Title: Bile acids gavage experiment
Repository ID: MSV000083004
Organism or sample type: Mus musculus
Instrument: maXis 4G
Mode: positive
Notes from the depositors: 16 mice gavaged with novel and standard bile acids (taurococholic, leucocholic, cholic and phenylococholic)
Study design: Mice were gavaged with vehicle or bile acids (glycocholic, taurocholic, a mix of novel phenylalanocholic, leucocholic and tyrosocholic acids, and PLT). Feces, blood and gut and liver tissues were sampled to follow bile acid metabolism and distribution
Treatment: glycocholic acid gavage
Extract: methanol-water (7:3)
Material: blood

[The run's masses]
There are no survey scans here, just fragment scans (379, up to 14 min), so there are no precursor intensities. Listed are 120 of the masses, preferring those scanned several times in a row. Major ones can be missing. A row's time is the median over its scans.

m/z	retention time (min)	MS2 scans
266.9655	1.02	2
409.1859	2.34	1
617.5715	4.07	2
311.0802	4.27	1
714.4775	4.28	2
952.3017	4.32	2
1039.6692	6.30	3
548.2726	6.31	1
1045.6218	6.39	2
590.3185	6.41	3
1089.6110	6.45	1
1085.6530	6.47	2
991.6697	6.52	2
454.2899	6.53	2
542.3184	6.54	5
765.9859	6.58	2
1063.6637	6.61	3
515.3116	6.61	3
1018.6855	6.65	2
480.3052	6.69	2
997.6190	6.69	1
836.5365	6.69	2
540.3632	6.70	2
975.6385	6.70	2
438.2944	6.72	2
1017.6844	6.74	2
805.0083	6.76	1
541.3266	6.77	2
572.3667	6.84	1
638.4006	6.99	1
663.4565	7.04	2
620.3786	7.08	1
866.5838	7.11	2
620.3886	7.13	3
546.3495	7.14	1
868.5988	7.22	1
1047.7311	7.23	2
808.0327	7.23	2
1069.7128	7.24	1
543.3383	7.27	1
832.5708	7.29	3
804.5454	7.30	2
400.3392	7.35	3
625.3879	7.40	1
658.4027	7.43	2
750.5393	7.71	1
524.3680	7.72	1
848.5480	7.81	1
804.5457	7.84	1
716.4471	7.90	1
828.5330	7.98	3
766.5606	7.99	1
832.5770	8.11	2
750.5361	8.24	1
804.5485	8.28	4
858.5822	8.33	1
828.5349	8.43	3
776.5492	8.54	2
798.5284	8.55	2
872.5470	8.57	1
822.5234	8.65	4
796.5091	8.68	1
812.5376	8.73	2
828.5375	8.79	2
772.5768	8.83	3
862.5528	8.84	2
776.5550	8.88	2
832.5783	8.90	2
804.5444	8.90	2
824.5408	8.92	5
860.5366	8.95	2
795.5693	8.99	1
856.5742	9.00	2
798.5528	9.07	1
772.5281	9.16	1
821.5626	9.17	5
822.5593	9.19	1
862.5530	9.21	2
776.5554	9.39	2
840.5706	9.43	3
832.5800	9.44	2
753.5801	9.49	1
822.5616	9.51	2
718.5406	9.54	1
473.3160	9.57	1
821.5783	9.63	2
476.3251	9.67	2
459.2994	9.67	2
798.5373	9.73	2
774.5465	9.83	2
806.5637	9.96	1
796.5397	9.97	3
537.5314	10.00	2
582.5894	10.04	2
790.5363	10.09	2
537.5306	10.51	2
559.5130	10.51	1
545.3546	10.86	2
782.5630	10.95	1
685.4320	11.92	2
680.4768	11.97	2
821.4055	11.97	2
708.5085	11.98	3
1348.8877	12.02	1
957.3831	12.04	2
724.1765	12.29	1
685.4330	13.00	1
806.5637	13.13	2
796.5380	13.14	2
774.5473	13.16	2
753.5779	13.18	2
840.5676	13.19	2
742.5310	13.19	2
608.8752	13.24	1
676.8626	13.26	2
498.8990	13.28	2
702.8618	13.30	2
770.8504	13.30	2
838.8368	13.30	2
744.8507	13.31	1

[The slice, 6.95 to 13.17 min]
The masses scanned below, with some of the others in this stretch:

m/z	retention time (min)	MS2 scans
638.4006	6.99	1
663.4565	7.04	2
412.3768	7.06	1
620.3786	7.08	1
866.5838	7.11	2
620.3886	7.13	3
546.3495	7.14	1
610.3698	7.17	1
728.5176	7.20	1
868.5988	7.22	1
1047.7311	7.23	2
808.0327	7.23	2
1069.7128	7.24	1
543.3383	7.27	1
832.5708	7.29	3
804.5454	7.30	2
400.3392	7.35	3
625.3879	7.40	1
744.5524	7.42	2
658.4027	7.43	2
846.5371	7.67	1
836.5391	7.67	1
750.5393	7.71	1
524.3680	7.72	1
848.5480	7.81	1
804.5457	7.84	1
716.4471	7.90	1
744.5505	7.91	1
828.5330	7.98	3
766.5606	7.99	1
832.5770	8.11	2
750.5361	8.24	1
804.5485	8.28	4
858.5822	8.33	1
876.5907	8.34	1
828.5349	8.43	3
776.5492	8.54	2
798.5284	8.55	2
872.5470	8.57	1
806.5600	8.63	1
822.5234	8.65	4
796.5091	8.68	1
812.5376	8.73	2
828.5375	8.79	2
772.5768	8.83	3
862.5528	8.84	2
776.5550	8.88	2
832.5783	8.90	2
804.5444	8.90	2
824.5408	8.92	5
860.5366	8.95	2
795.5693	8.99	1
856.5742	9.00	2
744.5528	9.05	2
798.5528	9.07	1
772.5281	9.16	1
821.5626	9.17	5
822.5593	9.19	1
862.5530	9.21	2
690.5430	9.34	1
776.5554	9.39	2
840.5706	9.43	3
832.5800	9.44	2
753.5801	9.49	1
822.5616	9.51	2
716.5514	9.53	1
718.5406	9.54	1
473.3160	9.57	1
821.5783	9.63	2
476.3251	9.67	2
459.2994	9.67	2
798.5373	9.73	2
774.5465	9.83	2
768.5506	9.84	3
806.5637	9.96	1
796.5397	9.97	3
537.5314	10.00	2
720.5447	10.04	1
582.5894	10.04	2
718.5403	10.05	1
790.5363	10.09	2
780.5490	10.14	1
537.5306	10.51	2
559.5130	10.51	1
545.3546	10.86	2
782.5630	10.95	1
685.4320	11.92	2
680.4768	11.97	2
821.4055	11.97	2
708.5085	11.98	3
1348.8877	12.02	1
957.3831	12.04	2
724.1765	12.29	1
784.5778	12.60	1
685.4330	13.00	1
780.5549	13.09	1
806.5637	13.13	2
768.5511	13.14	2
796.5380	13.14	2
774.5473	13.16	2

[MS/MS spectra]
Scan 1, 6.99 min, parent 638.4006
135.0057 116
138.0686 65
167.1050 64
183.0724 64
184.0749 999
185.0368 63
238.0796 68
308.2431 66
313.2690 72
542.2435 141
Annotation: Tentatively the lipid PS 25:0 (C31H60NO10P, [M+H]+).
Assigned peaks:
185.0368 C8H10O3P+
308.2431 C15H34NO5+

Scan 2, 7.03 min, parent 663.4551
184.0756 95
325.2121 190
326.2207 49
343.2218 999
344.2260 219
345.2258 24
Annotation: Composition C40H64NaO6+; not identified further. This scan alone may not settle the call.

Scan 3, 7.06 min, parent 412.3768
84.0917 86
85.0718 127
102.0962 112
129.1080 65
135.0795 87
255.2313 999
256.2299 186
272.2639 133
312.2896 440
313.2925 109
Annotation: C25H50NO3+; most likely C25H49NO3 as [M+H]+. No structure assigned. This scan alone may not settle the call.
Structure candidates for C25H49NO3 [M+H]+, most likely first:
CCCCCCCCCCCCCC(=O)OCCN1C(C)(C)CC(O)CC1(C)C (in silico) (0.13)
something else (0.87)
Assigned peaks:
135.0795 C9H11O+
255.2313 C16H31O2+
312.2896 C19H38NO2+

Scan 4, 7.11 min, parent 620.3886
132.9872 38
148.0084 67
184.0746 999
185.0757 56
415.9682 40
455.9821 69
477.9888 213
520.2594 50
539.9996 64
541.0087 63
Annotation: Tentative composition C31H59NO9P+.

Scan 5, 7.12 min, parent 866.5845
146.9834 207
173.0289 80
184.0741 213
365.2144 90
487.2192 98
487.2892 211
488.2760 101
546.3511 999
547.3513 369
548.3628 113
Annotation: Tentatively the lipid PC 40:6;O2 (C48H84NO10P, [M+H]+).
Assigned peaks:
146.9834 C4H4O4P+
488.2760 C24H43NO7P+

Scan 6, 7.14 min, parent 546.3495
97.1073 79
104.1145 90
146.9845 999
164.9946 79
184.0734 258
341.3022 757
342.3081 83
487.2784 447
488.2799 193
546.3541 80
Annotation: Probably LPC 18:0, C26H54NO7P, as [M+Na]+.
Assigned peaks:
146.9845 C4H4O4P+
487.2784 C23H45NaO7P+ (C3H9N lost)
546.3541 C26H54NNaO7P+ precursor

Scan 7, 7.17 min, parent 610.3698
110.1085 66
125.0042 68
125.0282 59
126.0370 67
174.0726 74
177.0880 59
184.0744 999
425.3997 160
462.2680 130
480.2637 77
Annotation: Probably PC 21:1;O2, C29H56NO10P, as [M+H]+.
Assigned peaks:
425.3997 C27H53O3+

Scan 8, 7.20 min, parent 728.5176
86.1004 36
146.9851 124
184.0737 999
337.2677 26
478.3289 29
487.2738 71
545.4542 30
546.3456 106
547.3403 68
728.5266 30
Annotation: C40H75NO8P+; most likely C40H74NO8P as [M+H]+. No structure assigned. Likely class: Glycerophospholipids.
Assigned peaks:
146.9851 C4H4O4P+
547.3403 C28H52O8P+
728.5266 C40H75NO8P+ precursor

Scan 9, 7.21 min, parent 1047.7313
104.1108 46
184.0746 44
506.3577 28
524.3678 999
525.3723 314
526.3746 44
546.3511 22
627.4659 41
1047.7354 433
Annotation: Elutes with scan 6, and the two masses fit one molecule, C26H54NO7P, as [M+Na]+ there and [2M+H]+ here. That would make the ion C52H109N2O14P2+.

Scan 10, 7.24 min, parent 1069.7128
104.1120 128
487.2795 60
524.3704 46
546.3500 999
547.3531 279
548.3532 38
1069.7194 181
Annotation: Composition C52H108N2NaO14P2+; not identified further. Much of the strong signal is not assigned to this ion.

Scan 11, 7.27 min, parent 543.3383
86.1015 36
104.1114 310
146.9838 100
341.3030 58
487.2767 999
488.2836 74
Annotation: Tentatively the lipid LPS 18:0 (C24H48NO9P, [M+NH4]+). This ion alone may not settle the call.
Assigned peaks:
146.9838 C4H4O4P+
341.3030 C21H41O3+
487.2767 C20H44N2O9P+ (C4H8 lost)

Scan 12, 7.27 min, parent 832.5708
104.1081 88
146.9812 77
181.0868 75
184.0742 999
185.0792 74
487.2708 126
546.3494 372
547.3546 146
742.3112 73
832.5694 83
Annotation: Tentative composition C46H84NNaO8P+. Likely class: Glycerophospholipids. This ion alone may not settle the call.
Assigned peaks:
104.1081 C5H14NO+
146.9812 C2H5NaO4P+
181.0868 C10H13O3+

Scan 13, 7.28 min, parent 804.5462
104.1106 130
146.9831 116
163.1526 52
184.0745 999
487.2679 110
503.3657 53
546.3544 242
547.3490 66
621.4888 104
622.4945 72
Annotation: C46H79NO8P+; most likely C46H78NO8P as [M+H]+. No structure assigned. Likely class: Glycerophospholipids.
Assigned peaks:
146.9831 C4H4O4P+
503.3657 C31H52O3P+
546.3544 C28H53NO7P+

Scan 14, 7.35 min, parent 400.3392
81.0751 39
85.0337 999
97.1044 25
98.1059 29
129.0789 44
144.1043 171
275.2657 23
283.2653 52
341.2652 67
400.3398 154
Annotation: Composition C23H46NO4+; not identified further. This scan alone may not settle the call. Much of the strong signal is not assigned to this ion.

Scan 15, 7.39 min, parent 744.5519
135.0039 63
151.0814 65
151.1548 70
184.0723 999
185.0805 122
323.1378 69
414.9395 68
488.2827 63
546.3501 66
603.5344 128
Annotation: Composition C41H79NO8P+; not identified further. Likely class: Glycerophospholipids.
Assigned peaks:
185.0805 C9H13O4+
603.5344 C39H71O4+

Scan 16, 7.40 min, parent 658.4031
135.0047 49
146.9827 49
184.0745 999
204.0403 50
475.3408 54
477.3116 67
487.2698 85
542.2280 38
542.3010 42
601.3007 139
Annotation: Tentatively the lipid PS 28:2 (C34H62NO10P, [M+H-H2O]+).
Assigned peaks:
475.3408 C29H47O5+
477.3116 C28H46O4P+

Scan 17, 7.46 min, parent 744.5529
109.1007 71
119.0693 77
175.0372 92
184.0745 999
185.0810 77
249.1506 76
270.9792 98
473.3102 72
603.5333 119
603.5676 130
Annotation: Tentative composition C41H79NO8P+. Likely class: Glycerophospholipids.
Assigned peaks:
109.1007 C8H13+
119.0693 C5H11O3+
175.0372 C3H12O6P+
185.0810 C9H13O4+
249.1506 C15H21O3+
603.5333 C39H71O4+

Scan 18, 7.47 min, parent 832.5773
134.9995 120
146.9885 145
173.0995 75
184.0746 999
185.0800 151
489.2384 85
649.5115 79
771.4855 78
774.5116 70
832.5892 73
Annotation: Level 3: PC 40:7 | C48H82NO8P | [M+H]+.
Assigned peaks:
489.2384 C27H38O6P+
774.5116 C44H73NO8P+ (C4H10 lost)
832.5892 C48H83NO8P+ precursor

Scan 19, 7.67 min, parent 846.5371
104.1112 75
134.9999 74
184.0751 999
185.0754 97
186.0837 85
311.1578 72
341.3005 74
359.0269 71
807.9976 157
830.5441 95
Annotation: Tentative composition C44H81NO12P+. This scan alone may not settle the call.

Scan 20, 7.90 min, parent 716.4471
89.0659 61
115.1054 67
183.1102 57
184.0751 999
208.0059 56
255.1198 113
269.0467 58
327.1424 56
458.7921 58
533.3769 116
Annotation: Tentative composition C37H67NO10P+.
Assigned peaks:
269.0467 C15H9O5+
327.1424 C16H23O7+
533.3769 C32H54O4P+

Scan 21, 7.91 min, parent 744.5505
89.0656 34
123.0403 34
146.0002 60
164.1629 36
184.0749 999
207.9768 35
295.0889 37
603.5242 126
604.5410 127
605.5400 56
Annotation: Composition C41H79NO8P+; not identified further. Likely class: Glycerophospholipids.
Assigned peaks:
146.0002 C4H5NO3P+
604.5410 C35H75NO4P+

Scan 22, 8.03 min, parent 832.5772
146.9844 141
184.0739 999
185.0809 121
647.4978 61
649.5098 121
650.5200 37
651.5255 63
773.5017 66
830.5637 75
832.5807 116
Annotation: C48H83NO8P+; most likely C48H82NO8P as [M+H]+. No structure assigned. Likely class: Glycerophospholipids.
Assigned peaks:
146.9844 C4H4O4P+
185.0809 C9H13O4+
647.4978 C36H72O7P+
832.5807 C48H83NO8P+ precursor

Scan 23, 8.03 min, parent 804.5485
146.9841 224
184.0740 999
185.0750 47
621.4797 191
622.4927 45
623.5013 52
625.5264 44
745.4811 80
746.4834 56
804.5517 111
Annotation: Lipid PC 38:7 (C46H78NO8P, [M+H]+); chains and positions are not fixed.
Assigned peaks:
146.9841 C4H4O4P+
745.4811 C43H70O8P+ (C3H9N lost)
804.5517 C46H79NO8P+ precursor

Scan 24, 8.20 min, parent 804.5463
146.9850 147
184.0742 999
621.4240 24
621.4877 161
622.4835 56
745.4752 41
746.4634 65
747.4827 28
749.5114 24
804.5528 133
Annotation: Composition C44H80NNaO8P+; not identified further. Likely class: Glycerophospholipids.
Assigned peaks:
146.9850 C4H4O4P+
745.4752 C41H71NaO8P+ (C3H9N lost)
804.5528 C44H80NNaO8P+ precursor

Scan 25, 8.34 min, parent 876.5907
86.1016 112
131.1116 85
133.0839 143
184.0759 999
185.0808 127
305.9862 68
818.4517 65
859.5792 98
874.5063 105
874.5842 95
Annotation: Tentative composition C46H87NO12P+. Likely class: Glycerophospholipids.

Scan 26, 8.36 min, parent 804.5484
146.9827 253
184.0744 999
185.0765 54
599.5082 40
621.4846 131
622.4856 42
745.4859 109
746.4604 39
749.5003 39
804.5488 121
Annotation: Lipid PC 38:7 (C46H78NO8P, [M+H]+); chains and positions are not fixed.
Assigned peaks:
745.4859 C43H70O8P+ (C3H9N lost)
804.5488 C46H79NO8P+ precursor

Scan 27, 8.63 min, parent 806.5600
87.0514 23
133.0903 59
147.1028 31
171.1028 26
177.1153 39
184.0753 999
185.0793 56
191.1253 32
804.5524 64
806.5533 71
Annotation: Lipid: PC 38:6 (C46H80NO8P, [M+H]+).

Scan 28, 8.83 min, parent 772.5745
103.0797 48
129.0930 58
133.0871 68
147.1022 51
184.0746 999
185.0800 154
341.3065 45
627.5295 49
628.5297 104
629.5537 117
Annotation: Tentative composition C43H83NO8P+.
Assigned peaks:
147.1022 C7H15O3+
341.3065 C21H41O3+
628.5297 C40H70NO4+
629.5537 C41H73O4+

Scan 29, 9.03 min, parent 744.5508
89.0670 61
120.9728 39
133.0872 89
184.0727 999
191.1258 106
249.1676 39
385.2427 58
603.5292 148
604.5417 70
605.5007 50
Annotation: Composition C41H79NO8P+; not identified further. Likely class: Glycerophospholipids.
Assigned peaks:
604.5417 C35H75NO4P+

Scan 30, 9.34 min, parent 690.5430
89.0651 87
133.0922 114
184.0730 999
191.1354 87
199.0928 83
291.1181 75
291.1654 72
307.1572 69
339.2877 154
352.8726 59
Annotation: Lipid: PC O-30:1 (C38H76NO7P, [M+H]+).
Assigned peaks:
339.2877 C21H39O3+

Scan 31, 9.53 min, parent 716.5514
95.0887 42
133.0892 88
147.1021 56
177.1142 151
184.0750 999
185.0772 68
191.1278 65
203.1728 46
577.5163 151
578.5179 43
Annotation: Level 3: PC O-32:2 | C40H78NO7P | [M+H]+.
Assigned peaks:
147.1021 C7H15O3+
191.1278 C9H19O4+

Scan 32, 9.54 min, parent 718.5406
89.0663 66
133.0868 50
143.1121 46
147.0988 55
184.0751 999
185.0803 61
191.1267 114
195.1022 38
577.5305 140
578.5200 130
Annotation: Mass differences fit C2H8NO4P to 577.5305. Small ions: 133.0868 C6H13O3+. No formula scored well. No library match.

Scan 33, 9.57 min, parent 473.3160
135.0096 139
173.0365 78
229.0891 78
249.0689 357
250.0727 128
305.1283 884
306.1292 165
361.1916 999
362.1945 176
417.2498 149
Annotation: C29H46O3P+; most likely C29H45O3P as [M+H]+. No structure assigned. Likely class: Benzene and substituted derivatives.
Structure candidates for C29H45O3P [M+H]+, most likely first:
CC(C)(C)c1ccc(OP(C)(=O)Oc2ccc(C(C)(C)C)cc2C(C)(C)C)c(C(C)(C)C)c1 (0.25)
bis(2,4-ditert-butylphenyl) methyl phosphite, COP(Oc1ccc(C(C)(C)C)cc1C(C)(C)C)Oc1ccc(C(C)(C)C)cc1C(C)(C)C (0.14)
Cc1cc(C(C)(C)C)c(OP(O)Oc2ccc(C(C)(C)C)cc2C(C)(C)C)c(C(C)(C)C)c1 (0.11)
something else (0.50)
Assigned peaks:
173.0365 C7H10O3P+
305.1283 C17H22O3P+
361.1916 C21H30O3P+

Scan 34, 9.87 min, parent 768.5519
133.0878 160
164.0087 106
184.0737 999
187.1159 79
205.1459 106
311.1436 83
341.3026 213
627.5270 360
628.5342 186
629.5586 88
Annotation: Composition C43H79NO8P+; not identified further. Likely class: Glycerophospholipids.
Assigned peaks:
205.1459 C13H19NO+•
628.5342 C40H70NO4+

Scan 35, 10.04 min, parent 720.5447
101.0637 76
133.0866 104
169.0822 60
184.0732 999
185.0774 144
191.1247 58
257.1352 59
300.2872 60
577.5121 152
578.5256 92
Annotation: Tentatively the lipid PC 31:0 (C39H78NO8P, [M+H]+).
Assigned peaks:
578.5256 C33H73NO4P+

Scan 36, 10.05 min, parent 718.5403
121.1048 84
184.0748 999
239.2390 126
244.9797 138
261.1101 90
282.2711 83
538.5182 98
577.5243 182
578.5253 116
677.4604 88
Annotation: Mass differences fit C2H8NO4P to 577.5243. No formula scored well. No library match.

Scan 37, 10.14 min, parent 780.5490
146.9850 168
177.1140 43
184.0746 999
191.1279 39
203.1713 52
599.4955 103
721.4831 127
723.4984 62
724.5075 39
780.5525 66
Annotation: Lipid PC 36:5 (C44H78NO8P, [M+H]+); chains and positions are not fixed.
Assigned peaks:
146.9850 C4H4O4P+
721.4831 C41H70O8P+ (C3H9N lost)
723.4984 C41H72O8P+ (C3H7N lost)
780.5525 C44H79NO8P+ precursor

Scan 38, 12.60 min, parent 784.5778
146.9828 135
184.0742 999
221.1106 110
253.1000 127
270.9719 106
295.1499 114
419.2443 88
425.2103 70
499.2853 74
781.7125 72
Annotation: C44H83NO8P+; most likely C44H82NO8P as [M+H]+. No structure assigned. Likely class: Glycerophospholipids.
Assigned peaks:
295.1499 C23H19+
499.2853 C26H44O7P+

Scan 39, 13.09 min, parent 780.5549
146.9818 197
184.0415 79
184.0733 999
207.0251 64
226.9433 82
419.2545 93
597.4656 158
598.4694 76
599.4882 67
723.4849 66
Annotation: C44H79NO8P+; most likely C44H79NO8P as [M]+. No structure assigned. This scan alone may not settle the call.
Assigned peaks:
419.2545 C21H40O6P+

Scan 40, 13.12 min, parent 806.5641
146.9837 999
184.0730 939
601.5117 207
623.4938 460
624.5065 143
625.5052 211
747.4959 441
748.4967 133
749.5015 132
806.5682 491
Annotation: Composition C44H82NNaO8P+; not identified further. Likely class: Glycerophospholipids.
Assigned peaks:
146.9837 C4H4O4P+
624.5065 C35H72NNaO4P+
747.4959 C41H73NaO8P+ (C3H9N lost)
806.5682 C44H82NNaO8P+ precursor

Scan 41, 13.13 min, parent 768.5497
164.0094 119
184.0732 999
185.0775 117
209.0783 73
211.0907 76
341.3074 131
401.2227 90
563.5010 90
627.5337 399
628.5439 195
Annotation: Composition C43H79NO8P+; not identified further. Likely class: Glycerophospholipids.
Assigned peaks:
341.3074 C21H41O3+
401.2227 C24H34O3P+
563.5010 C36H67O4+
627.5337 C41H71O4+
628.5439 C37H75NO4P+

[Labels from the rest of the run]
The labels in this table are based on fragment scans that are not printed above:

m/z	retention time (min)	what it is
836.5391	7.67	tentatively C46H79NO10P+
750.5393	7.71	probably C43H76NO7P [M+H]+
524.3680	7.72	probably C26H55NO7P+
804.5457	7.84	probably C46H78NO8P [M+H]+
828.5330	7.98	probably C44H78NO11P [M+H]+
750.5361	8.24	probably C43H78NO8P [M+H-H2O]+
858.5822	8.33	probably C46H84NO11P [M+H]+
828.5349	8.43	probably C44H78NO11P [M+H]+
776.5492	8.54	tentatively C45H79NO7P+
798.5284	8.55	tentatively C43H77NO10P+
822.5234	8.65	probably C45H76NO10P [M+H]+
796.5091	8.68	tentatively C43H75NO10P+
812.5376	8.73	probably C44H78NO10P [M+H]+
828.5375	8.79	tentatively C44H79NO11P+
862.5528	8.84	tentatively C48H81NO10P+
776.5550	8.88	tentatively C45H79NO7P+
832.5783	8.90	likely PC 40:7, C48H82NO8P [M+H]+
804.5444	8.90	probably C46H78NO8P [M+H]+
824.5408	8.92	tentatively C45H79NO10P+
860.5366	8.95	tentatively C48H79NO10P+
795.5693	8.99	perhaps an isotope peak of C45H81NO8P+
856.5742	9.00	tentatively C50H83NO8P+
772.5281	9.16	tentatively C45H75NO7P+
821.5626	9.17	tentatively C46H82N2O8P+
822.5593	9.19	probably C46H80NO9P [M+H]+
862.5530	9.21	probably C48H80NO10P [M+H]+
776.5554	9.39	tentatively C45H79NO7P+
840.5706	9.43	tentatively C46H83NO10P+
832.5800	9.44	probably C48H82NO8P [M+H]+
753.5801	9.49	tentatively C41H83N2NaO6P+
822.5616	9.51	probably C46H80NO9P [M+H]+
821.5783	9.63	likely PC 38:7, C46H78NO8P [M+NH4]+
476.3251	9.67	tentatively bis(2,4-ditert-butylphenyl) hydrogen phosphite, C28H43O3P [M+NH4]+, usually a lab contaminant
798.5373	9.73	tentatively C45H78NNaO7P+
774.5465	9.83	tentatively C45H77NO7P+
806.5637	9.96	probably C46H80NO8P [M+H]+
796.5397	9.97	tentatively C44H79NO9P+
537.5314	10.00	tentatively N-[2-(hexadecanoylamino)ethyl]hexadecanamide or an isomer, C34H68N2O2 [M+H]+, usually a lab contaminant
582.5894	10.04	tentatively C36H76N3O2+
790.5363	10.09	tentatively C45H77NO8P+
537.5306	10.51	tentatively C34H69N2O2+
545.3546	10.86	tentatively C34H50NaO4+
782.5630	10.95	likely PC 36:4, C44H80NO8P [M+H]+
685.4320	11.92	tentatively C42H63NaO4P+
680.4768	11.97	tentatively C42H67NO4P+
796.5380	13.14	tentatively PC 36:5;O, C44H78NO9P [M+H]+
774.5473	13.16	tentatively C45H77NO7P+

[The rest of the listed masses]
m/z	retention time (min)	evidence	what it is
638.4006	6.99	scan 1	tentatively PS 25:0, C31H60NO10P [M+H]+
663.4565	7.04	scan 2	probably C40H64NaO6+
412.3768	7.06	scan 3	probably C25H49NO3 [M+H]+
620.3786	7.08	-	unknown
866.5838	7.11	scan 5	tentatively PC 40:6;O2, C48H84NO10P [M+H]+
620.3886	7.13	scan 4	tentatively C31H59NO9P+
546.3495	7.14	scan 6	likely LPC 18:0, C26H54NO7P [M+Na]+
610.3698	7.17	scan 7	likely PC 21:1;O2, C29H56NO10P [M+H]+
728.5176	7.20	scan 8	probably C40H74NO8P [M+H]+
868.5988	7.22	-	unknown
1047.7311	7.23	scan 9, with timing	probably [2M+H]+ of the molecule that gives 546.3495 (likely LPC 18:0)
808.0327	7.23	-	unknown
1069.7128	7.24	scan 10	probably C52H108N2NaO14P2+ (the spectrum may be mixed)
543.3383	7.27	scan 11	tentatively LPS 18:0, C24H48NO9P [M+NH4]+
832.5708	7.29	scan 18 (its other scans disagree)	PC 40:7, C48H82NO8P [M+H]+
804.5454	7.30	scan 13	probably C46H78NO8P [M+H]+
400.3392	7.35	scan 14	probably C23H46NO4+ (the spectrum may be mixed)
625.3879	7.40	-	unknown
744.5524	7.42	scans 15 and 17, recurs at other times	C41H79NO8P+ (perhaps background, or a peak's tail)
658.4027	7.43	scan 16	tentatively PS 28:2, C34H62NO10P [M+H-H2O]+
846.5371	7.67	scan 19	tentatively C44H81NO12P+
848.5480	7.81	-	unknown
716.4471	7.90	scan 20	tentatively C37H67NO10P+
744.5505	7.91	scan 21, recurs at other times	C41H79NO8P+ (perhaps background, or a peak's tail)
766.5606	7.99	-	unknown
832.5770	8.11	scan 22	probably C48H82NO8P [M+H]+
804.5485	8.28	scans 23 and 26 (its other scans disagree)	PC 38:7, C46H78NO8P [M+H]+
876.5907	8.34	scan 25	tentatively C46H87NO12P+
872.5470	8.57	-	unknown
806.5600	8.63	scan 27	PC 38:6, C46H80NO8P [M+H]+
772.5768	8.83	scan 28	tentatively C43H83NO8P+
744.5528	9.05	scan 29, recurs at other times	C41H79NO8P+ (perhaps background, or a peak's tail)
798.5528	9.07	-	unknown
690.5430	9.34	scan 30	PC O-30:1, C38H76NO7P [M+H]+
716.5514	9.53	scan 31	PC O-32:2, C40H78NO7P [M+H]+
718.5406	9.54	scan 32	unknown
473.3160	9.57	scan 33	probably C29H45O3P [M+H]+
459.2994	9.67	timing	probably [M+H]+ of the molecule that gives 476.3251 (C28H43O3P), usually a lab contaminant
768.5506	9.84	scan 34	C43H79NO8P+
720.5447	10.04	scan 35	tentatively PC 31:0, C39H78NO8P [M+H]+
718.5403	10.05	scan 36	unknown
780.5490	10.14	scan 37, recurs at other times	PC 36:5, C44H78NO8P [M+H]+ (perhaps background, or a peak's tail)
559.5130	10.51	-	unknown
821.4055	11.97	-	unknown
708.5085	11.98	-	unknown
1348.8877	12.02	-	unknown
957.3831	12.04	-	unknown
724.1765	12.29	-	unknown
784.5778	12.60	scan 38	probably C44H82NO8P [M+H]+
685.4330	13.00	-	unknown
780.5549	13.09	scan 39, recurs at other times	probably C44H79NO8P [M]+ (perhaps background, or a peak's tail)
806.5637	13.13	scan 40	C44H82NNaO8P+
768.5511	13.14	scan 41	C43H79NO8P+

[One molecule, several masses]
- At 7.14 min, 2 masses probably come from one molecule, likely LPC 18:0 (C26H54NO7P): 546.3495 [M+Na]+ and 1047.7311 [2M+H]+.
- At 9.67 min, 2 masses probably come from one molecule, tentatively bis(2,4-ditert-butylphenyl) hydrogen phosphite (C28H43O3P), usually a lab contaminant: 476.3251 [M+NH4]+ and 459.2994 [M+H]+.